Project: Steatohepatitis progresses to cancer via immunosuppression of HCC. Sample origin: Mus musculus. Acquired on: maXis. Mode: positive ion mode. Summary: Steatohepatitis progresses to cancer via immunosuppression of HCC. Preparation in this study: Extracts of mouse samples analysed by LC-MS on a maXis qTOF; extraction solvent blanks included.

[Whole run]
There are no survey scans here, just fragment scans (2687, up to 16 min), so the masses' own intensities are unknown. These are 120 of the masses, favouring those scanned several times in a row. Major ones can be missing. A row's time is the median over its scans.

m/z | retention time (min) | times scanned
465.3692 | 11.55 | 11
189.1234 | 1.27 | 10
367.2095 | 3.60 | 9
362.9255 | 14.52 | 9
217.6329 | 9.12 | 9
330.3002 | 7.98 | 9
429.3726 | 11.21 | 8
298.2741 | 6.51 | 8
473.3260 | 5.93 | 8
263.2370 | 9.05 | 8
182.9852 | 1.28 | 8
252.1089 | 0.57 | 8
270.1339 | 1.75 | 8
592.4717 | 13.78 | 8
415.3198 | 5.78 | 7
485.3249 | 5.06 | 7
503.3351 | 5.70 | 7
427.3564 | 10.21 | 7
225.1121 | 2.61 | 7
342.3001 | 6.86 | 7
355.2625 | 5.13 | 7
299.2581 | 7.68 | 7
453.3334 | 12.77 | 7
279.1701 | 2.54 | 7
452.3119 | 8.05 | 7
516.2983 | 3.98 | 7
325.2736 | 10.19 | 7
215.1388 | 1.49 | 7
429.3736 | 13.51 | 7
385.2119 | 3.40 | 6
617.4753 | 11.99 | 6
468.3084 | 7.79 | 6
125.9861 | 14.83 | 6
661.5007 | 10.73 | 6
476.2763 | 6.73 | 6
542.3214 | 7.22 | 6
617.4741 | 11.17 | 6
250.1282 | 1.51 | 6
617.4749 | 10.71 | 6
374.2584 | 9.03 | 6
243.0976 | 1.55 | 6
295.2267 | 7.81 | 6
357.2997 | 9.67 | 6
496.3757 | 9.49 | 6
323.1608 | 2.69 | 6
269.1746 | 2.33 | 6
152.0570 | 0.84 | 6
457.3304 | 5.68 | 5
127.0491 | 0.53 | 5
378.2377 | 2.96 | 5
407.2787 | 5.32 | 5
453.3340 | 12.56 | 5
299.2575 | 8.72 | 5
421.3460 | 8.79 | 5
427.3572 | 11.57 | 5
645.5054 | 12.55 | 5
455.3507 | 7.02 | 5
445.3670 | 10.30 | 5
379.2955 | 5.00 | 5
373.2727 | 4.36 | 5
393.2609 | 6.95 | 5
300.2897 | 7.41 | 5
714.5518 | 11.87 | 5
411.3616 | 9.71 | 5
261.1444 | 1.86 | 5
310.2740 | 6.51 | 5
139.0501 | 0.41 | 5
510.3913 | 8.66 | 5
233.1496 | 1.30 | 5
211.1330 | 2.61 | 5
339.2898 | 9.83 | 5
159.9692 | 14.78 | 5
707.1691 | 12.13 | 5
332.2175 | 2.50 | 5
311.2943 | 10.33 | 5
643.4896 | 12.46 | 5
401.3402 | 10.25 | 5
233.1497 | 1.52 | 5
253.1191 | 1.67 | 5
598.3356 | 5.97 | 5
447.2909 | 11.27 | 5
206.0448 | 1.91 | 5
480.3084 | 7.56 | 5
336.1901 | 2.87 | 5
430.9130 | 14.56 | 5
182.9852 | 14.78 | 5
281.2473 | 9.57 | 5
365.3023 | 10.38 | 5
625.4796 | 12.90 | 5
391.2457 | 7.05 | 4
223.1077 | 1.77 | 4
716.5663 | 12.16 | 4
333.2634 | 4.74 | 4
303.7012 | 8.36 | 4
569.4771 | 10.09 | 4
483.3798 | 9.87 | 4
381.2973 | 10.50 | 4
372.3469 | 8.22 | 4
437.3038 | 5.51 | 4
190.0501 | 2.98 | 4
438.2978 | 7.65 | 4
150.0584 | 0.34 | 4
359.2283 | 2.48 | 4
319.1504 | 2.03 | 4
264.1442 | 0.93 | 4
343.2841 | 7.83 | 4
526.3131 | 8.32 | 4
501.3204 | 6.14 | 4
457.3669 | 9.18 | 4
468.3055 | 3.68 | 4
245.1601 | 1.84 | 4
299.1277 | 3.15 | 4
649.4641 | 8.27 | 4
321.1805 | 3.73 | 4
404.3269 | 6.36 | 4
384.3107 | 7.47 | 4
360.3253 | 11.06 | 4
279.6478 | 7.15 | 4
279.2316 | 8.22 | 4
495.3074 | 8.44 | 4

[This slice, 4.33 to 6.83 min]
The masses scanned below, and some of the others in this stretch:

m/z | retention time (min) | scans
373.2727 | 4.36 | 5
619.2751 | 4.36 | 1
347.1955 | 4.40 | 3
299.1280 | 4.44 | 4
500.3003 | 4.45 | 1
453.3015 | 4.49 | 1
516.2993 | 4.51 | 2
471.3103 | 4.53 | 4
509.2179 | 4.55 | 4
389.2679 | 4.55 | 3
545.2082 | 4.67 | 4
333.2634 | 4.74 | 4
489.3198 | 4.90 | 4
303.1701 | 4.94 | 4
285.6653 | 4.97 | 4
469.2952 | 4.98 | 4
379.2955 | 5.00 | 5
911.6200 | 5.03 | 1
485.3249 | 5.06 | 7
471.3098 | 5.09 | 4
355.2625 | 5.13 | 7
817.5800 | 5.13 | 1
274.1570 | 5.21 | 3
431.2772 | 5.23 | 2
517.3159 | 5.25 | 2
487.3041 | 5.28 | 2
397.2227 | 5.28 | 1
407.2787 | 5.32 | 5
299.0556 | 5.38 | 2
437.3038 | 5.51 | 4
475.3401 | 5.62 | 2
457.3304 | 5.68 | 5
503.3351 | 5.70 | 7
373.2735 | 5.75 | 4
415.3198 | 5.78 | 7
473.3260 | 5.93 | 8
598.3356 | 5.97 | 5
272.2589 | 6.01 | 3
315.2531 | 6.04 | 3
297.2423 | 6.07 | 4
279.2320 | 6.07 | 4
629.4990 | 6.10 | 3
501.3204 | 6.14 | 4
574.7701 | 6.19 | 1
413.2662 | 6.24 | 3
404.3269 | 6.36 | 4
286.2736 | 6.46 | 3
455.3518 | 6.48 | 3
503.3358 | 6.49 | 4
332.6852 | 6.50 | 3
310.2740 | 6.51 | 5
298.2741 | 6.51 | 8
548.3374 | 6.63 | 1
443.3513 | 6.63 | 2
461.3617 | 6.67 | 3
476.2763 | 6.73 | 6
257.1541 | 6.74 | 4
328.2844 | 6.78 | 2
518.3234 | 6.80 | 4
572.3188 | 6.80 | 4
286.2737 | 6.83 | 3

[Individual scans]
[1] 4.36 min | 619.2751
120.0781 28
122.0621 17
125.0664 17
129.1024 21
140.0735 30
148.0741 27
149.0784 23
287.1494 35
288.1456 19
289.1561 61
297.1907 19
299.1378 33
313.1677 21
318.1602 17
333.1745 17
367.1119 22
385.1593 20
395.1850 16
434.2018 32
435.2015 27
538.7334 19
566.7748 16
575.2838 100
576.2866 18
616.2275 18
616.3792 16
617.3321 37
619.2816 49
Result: Best ion formula, uncertain: C33H39N4O8+. This scan alone may not settle the call. Estimated probability 0.72.
Chance of each structure for C33H38N4O8 [M+H]+: APC, CCc1c2c(nc3ccc(OC(=O)N4CCC(NCCCCC(=O)O)CC4)cc13)-c1cc3c(c(=O)n1C2)COC(=O)C3(O)CC 0.24; none of these 0.76
Peak assignments: 129.1024 = C6H13N2O+; 148.0741 = C7H8N4+•; 288.1456 = C16H20N2O3+•; 289.1561 = C19H19N3+•; 297.1907 = C13H29O7+; 299.1378 = C17H19N2O3+; 313.1677 = C19H23NO3+•; 318.1602 = C20H20N3O+; 367.1119 = C16H19N2O8+; 385.1593 = C17H25N2O8+; 575.2838 = C32H39N4O6+; 619.2816 = precursor

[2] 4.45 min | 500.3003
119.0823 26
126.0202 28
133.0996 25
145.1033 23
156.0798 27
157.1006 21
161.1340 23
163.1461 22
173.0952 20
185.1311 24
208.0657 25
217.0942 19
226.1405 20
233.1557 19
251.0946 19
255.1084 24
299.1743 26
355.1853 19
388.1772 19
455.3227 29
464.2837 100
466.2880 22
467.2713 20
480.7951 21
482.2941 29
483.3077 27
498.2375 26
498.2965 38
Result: Best ion formula, uncertain: C29H42NO6+.

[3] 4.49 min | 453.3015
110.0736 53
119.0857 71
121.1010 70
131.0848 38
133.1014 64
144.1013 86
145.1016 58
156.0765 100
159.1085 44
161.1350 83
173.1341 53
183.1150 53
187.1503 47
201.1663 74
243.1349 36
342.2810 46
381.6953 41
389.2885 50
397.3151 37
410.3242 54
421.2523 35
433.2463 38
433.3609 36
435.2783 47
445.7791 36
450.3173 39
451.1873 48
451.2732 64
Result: Best ion formula, uncertain: C29H41O4+. This scan alone may not settle the call.

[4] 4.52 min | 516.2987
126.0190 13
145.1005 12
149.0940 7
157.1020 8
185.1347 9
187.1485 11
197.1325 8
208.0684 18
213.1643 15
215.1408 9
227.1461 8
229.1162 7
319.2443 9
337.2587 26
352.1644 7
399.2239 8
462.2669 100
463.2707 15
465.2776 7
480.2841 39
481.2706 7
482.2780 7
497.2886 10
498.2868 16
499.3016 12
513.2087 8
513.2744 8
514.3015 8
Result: The ion is C26H46NO7S+. Estimated probability 1.00. Likely class: Steroids and steroid derivatives.
Chance of each structure for C26H45NO7S [M+H]+: taurohyocholic acid, CC(CCC(=O)NCCS(=O)(=O)O)C1CCC2C3C(O)C(O)C4CC(O)CCC4(C)C3CCC12C 0.19; CC(CCC(=O)NCCS(=O)(=O)O)C1CCC2C3(O)CCC4CC(O)CCC4(C)C3CC(O)C12C 0.06; CC(CCC(=O)NCCS(=O)(=O)O)C1CCC2C3CC(O)C4CC(O)CCC4(C)C3CC(O)C12C 0.04; none of these 0.71
Peak assignments: 126.0190 = C5H4NO3+; 145.1005 = C11H13+; 157.1020 = C12H13+; 185.1347 = C11H21S+; 187.1485 = C14H19+; 197.1325 = C15H17+; 213.1643 = C16H21+; 227.1461 = C13H23OS+; 319.2443 = C21H35S+; 337.2587 = C17H37O6+; 462.2669 = C26H40NO4S+; 498.2868 = C26H44NO6S+

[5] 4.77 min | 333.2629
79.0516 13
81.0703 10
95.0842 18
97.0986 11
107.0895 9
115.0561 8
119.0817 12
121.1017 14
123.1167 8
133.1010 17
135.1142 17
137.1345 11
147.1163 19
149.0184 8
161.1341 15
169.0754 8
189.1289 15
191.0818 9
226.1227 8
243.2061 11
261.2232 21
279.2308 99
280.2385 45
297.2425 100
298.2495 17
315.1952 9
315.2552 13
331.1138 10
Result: Likely formula C18H36O5 ([M+H]+, ion C18H37O5+). Estimated probability 0.94. Likely class: Fatty Acyls.
Peak assignments: 81.0703 = C6H9+; 121.1017 = C9H13+; 123.1167 = C9H15+; 133.1010 = C10H13+; 147.1163 = C11H15+; 279.2308 = C18H31O2+; 297.2425 = C18H33O3+

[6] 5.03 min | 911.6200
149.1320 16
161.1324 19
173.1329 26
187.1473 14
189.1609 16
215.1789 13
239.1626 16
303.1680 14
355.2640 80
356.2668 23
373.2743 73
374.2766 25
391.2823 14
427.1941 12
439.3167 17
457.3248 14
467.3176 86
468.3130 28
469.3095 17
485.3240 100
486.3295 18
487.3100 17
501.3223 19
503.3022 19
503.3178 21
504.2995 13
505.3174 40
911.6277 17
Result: Small ions: 161.1324 C12H17+, 149.1320 C11H17+. Formula: undetermined. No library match.

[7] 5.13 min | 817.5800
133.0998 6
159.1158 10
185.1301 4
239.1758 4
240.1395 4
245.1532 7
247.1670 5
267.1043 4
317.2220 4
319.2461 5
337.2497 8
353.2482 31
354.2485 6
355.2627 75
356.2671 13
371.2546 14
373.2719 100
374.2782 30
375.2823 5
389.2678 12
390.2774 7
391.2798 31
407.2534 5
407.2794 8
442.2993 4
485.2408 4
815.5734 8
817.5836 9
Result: The ion is C48H81O10+.

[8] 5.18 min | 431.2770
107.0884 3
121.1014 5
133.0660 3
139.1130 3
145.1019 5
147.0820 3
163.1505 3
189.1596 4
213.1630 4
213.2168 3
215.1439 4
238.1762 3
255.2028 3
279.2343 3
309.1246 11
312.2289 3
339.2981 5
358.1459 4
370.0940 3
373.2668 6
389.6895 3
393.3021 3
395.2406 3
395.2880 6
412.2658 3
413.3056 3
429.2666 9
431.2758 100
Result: Best ion formula, uncertain: C24H40NaO5+. This scan alone may not settle the call.

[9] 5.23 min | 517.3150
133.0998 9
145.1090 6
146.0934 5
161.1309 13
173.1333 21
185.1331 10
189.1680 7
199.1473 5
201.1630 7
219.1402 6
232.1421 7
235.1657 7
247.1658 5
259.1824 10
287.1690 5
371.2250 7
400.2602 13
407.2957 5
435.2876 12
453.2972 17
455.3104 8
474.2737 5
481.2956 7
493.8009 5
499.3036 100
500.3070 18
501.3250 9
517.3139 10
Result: The ion is C30H45O7+. Estimated probability 0.98.
Peak assignments: 185.1331 = C14H17+; 199.1473 = C15H19+; 201.1630 = C15H21+; 400.2602 = C25H36O4+•; 435.2876 = C29H39O3+; 481.2956 = C30H41O5+; 499.3036 = C30H43O6+; 517.3139 = precursor

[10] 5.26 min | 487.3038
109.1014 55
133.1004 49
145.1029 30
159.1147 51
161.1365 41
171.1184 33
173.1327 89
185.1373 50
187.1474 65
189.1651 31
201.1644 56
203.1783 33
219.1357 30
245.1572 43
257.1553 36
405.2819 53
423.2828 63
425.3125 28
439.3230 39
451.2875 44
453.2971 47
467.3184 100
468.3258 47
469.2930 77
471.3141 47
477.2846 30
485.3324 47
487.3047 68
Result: Best ion formula, uncertain: C29H43O6+. This scan alone may not settle the call.

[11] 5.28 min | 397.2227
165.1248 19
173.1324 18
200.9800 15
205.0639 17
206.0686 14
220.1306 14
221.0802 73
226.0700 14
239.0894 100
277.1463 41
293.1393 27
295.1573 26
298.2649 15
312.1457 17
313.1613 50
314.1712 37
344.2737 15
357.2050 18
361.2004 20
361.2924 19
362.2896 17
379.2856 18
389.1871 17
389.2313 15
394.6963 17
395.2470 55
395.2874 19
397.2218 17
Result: Best ion formula, uncertain: C21H33O7+. This scan alone may not settle the call. Some main peaks are unassigned, so the spectrum may be mixed.

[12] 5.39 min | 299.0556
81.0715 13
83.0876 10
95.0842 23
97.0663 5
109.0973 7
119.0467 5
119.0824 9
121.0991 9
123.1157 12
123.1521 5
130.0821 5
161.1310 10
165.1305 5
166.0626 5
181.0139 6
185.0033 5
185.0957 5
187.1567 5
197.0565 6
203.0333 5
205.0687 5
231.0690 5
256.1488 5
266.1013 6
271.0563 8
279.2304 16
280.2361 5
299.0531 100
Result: Best ion formula, uncertain: C16H11O6+. This scan alone may not settle the call.

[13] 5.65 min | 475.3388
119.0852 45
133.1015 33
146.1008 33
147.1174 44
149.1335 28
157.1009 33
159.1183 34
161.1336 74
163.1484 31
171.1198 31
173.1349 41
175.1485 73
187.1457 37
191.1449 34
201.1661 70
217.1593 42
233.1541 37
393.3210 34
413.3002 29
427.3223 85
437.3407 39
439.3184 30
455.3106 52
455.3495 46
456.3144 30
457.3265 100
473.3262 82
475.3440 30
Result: Precursor loses 2 H2O to 439.3184. Small ions: 163.1484 C12H19+, 157.1009 C12H13+, 133.1015 C10H13+, 119.0852 C9H11+. Formula: undetermined. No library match.

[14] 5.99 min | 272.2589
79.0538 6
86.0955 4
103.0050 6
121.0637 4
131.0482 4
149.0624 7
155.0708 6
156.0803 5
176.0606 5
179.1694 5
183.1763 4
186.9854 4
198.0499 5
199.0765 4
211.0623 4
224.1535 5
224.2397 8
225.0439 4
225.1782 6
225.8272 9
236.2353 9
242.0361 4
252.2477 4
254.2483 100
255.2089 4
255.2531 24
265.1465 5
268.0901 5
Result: The ion is C16H34NO2+. This scan alone may not settle the call. Estimated probability 0.97.
Peak assignments: 79.0538 = C6H7+; 86.0955 = C5H12N+; 254.2483 = C16H32NO+

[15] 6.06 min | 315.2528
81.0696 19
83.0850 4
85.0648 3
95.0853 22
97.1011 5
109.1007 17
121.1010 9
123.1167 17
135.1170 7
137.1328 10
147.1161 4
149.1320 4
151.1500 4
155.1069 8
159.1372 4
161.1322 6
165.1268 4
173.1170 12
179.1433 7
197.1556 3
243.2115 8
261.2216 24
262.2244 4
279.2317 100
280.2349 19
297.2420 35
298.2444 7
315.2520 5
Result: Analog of FA 18:2;O; mass difference +18.0106, +H2O. That gives C18H35O4+. The formula is firmer than the structure.
Peak assignments: 81.0696 = C6H9+; 83.0850 = C6H11+; 95.0853 = C7H11+; 97.1011 = C7H13+; 109.1007 = C8H13+; 121.1010 = C9H13+; 123.1167 = C9H15+; 135.1170 = C10H15+; 137.1328 = C10H17+; 147.1161 = C11H15+; 149.1320 = C11H17+; 161.1322 = C12H17+; 165.1268 = C11H17O+; 261.2216 = C18H29O+; 279.2317 = C18H31O2+; 297.2420 = C18H33O3+; 315.2520 = precursor

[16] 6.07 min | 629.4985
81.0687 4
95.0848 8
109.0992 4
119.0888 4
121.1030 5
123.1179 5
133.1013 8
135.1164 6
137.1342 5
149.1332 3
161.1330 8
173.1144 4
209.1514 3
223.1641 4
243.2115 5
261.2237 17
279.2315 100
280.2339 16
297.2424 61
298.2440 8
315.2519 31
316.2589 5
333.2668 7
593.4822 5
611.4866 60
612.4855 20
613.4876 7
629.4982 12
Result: The ion is C36H69O8+. Estimated probability 0.93.
Peak assignments: 95.0848 = C7H11+; 133.1013 = C10H13+; 135.1164 = C10H15+; 161.1330 = C12H17+; 279.2315 = C18H31O2+; 297.2424 = C18H33O3+; 315.2519 = C18H35O4+; 611.4866 = C36H67O7+; 629.4982 = precursor

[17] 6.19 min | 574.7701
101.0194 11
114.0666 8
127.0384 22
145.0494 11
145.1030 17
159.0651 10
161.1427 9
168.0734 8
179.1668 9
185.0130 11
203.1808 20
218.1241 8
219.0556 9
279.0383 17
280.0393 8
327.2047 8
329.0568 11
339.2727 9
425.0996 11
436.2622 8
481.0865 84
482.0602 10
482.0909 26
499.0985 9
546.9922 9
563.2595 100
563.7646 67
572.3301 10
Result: Small ions: 159.0651 C7H11O4+, 145.0494 C6H9O4+, 127.0384 C6H7O3+. Formula: undetermined. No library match.

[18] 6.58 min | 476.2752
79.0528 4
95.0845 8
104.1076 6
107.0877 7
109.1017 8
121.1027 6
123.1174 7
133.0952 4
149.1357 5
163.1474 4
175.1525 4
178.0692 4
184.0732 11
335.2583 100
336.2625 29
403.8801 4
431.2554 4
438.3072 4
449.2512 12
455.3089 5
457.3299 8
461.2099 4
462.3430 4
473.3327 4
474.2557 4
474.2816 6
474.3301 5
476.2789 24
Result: The ion is C23H43NO7P+. This scan alone may not settle the call. Estimated probability 0.96.
Peak assignments: 95.0845 = C7H11+; 104.1076 = C5H14NO+; 109.1017 = C8H13+; 123.1174 = C9H15+; 163.1474 = C12H19+; 184.0732 = C5H15NO4P+; 335.2583 = C21H35O3+; 476.2789 = precursor

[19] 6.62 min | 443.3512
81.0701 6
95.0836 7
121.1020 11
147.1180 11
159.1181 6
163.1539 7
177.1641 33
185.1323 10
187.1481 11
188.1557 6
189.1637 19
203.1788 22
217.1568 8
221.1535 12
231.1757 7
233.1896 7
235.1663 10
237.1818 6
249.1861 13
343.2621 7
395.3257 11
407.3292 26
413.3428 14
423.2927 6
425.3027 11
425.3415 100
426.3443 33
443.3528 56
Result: The ion is C29H47O3+. Estimated probability 1.00.
Peak assignments: 81.0701 = C6H9+; 121.1020 = C9H13+; 177.1641 = C13H21+; 185.1323 = C14H17+; 187.1481 = C14H19+; 189.1637 = C14H21+; 203.1788 = C15H23+; 221.1535 = C14H21O2+; 233.1896 = C16H25O+; 343.2621 = C23H35O2+; 407.3292 = C29H43O+; 425.3415 = C29H45O2+; 443.3528 = precursor

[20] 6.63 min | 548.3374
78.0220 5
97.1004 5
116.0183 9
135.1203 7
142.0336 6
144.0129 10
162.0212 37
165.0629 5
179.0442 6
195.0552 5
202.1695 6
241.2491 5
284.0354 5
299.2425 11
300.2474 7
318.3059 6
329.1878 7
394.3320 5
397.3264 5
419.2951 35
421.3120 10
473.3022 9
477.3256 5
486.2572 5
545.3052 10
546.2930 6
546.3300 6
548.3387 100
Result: Precursor loses C5H7NO3 to 419.2951. Formula: undetermined. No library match.

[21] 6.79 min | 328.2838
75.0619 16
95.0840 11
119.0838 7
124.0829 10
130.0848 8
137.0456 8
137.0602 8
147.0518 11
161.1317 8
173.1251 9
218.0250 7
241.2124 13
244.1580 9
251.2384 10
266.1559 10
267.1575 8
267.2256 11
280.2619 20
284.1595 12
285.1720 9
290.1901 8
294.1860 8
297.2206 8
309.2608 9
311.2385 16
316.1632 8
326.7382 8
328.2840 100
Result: Best ion formula, uncertain: C19H38NO3+.

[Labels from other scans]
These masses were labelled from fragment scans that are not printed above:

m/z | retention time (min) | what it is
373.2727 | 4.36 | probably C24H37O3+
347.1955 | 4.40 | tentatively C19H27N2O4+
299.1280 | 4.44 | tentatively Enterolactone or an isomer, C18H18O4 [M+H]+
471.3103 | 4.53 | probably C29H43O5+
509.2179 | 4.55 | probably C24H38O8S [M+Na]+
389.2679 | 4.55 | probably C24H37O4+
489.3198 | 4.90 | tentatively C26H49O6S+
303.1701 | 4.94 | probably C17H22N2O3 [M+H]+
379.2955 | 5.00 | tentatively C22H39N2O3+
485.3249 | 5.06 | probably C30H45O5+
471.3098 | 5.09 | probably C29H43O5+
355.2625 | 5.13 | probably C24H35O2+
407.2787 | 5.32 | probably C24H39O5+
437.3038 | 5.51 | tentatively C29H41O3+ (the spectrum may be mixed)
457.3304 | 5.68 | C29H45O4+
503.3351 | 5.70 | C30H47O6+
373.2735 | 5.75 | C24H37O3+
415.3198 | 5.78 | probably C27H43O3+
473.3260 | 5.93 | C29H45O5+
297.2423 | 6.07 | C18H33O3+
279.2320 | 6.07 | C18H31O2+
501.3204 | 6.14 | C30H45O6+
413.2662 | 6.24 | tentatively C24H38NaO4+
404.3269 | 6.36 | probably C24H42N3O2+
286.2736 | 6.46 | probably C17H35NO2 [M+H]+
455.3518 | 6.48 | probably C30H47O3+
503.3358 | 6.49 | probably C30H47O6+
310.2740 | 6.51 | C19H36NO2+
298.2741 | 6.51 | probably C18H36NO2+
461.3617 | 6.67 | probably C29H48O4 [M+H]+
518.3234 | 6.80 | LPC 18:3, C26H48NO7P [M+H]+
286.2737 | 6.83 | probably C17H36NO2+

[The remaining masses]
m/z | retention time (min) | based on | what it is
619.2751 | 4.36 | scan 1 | tentatively C33H39N4O8+
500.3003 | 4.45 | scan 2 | tentatively C29H42NO6+
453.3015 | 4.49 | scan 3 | tentatively C29H41O4+
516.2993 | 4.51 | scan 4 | C26H46NO7S+
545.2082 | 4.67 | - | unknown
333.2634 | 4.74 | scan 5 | probably C18H36O5 [M+H]+
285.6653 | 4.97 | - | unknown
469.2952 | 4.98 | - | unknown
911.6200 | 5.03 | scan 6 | unknown
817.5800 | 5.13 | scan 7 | probably C48H81O10+
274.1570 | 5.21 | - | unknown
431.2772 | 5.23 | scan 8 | tentatively C24H40NaO5+
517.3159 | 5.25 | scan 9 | C30H45O7+
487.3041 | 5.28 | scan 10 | tentatively C29H43O6+
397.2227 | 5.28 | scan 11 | tentatively C21H33O7+ (the spectrum may be mixed)
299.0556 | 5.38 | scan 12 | tentatively C16H11O6+
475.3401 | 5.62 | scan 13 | unknown
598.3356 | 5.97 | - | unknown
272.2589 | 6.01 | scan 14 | probably C16H34NO2+
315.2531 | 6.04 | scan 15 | C18H35O4+
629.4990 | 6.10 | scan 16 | C36H69O8+
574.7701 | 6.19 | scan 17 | unknown
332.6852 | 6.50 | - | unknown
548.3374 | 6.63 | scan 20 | unknown
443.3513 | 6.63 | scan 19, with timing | probably [M+H-H2O]+ of the molecule that gives 461.3617 (C29H48O4)
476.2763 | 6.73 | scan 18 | probably C23H43NO7P+
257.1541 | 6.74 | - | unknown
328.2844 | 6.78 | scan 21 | tentatively C19H38NO3+
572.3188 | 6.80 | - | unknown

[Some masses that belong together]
- At 6.67 min, 2 masses probably come from one molecule, C29H48O4: 461.3617 [M+H]+ and 443.3513 [M+H-H2O]+.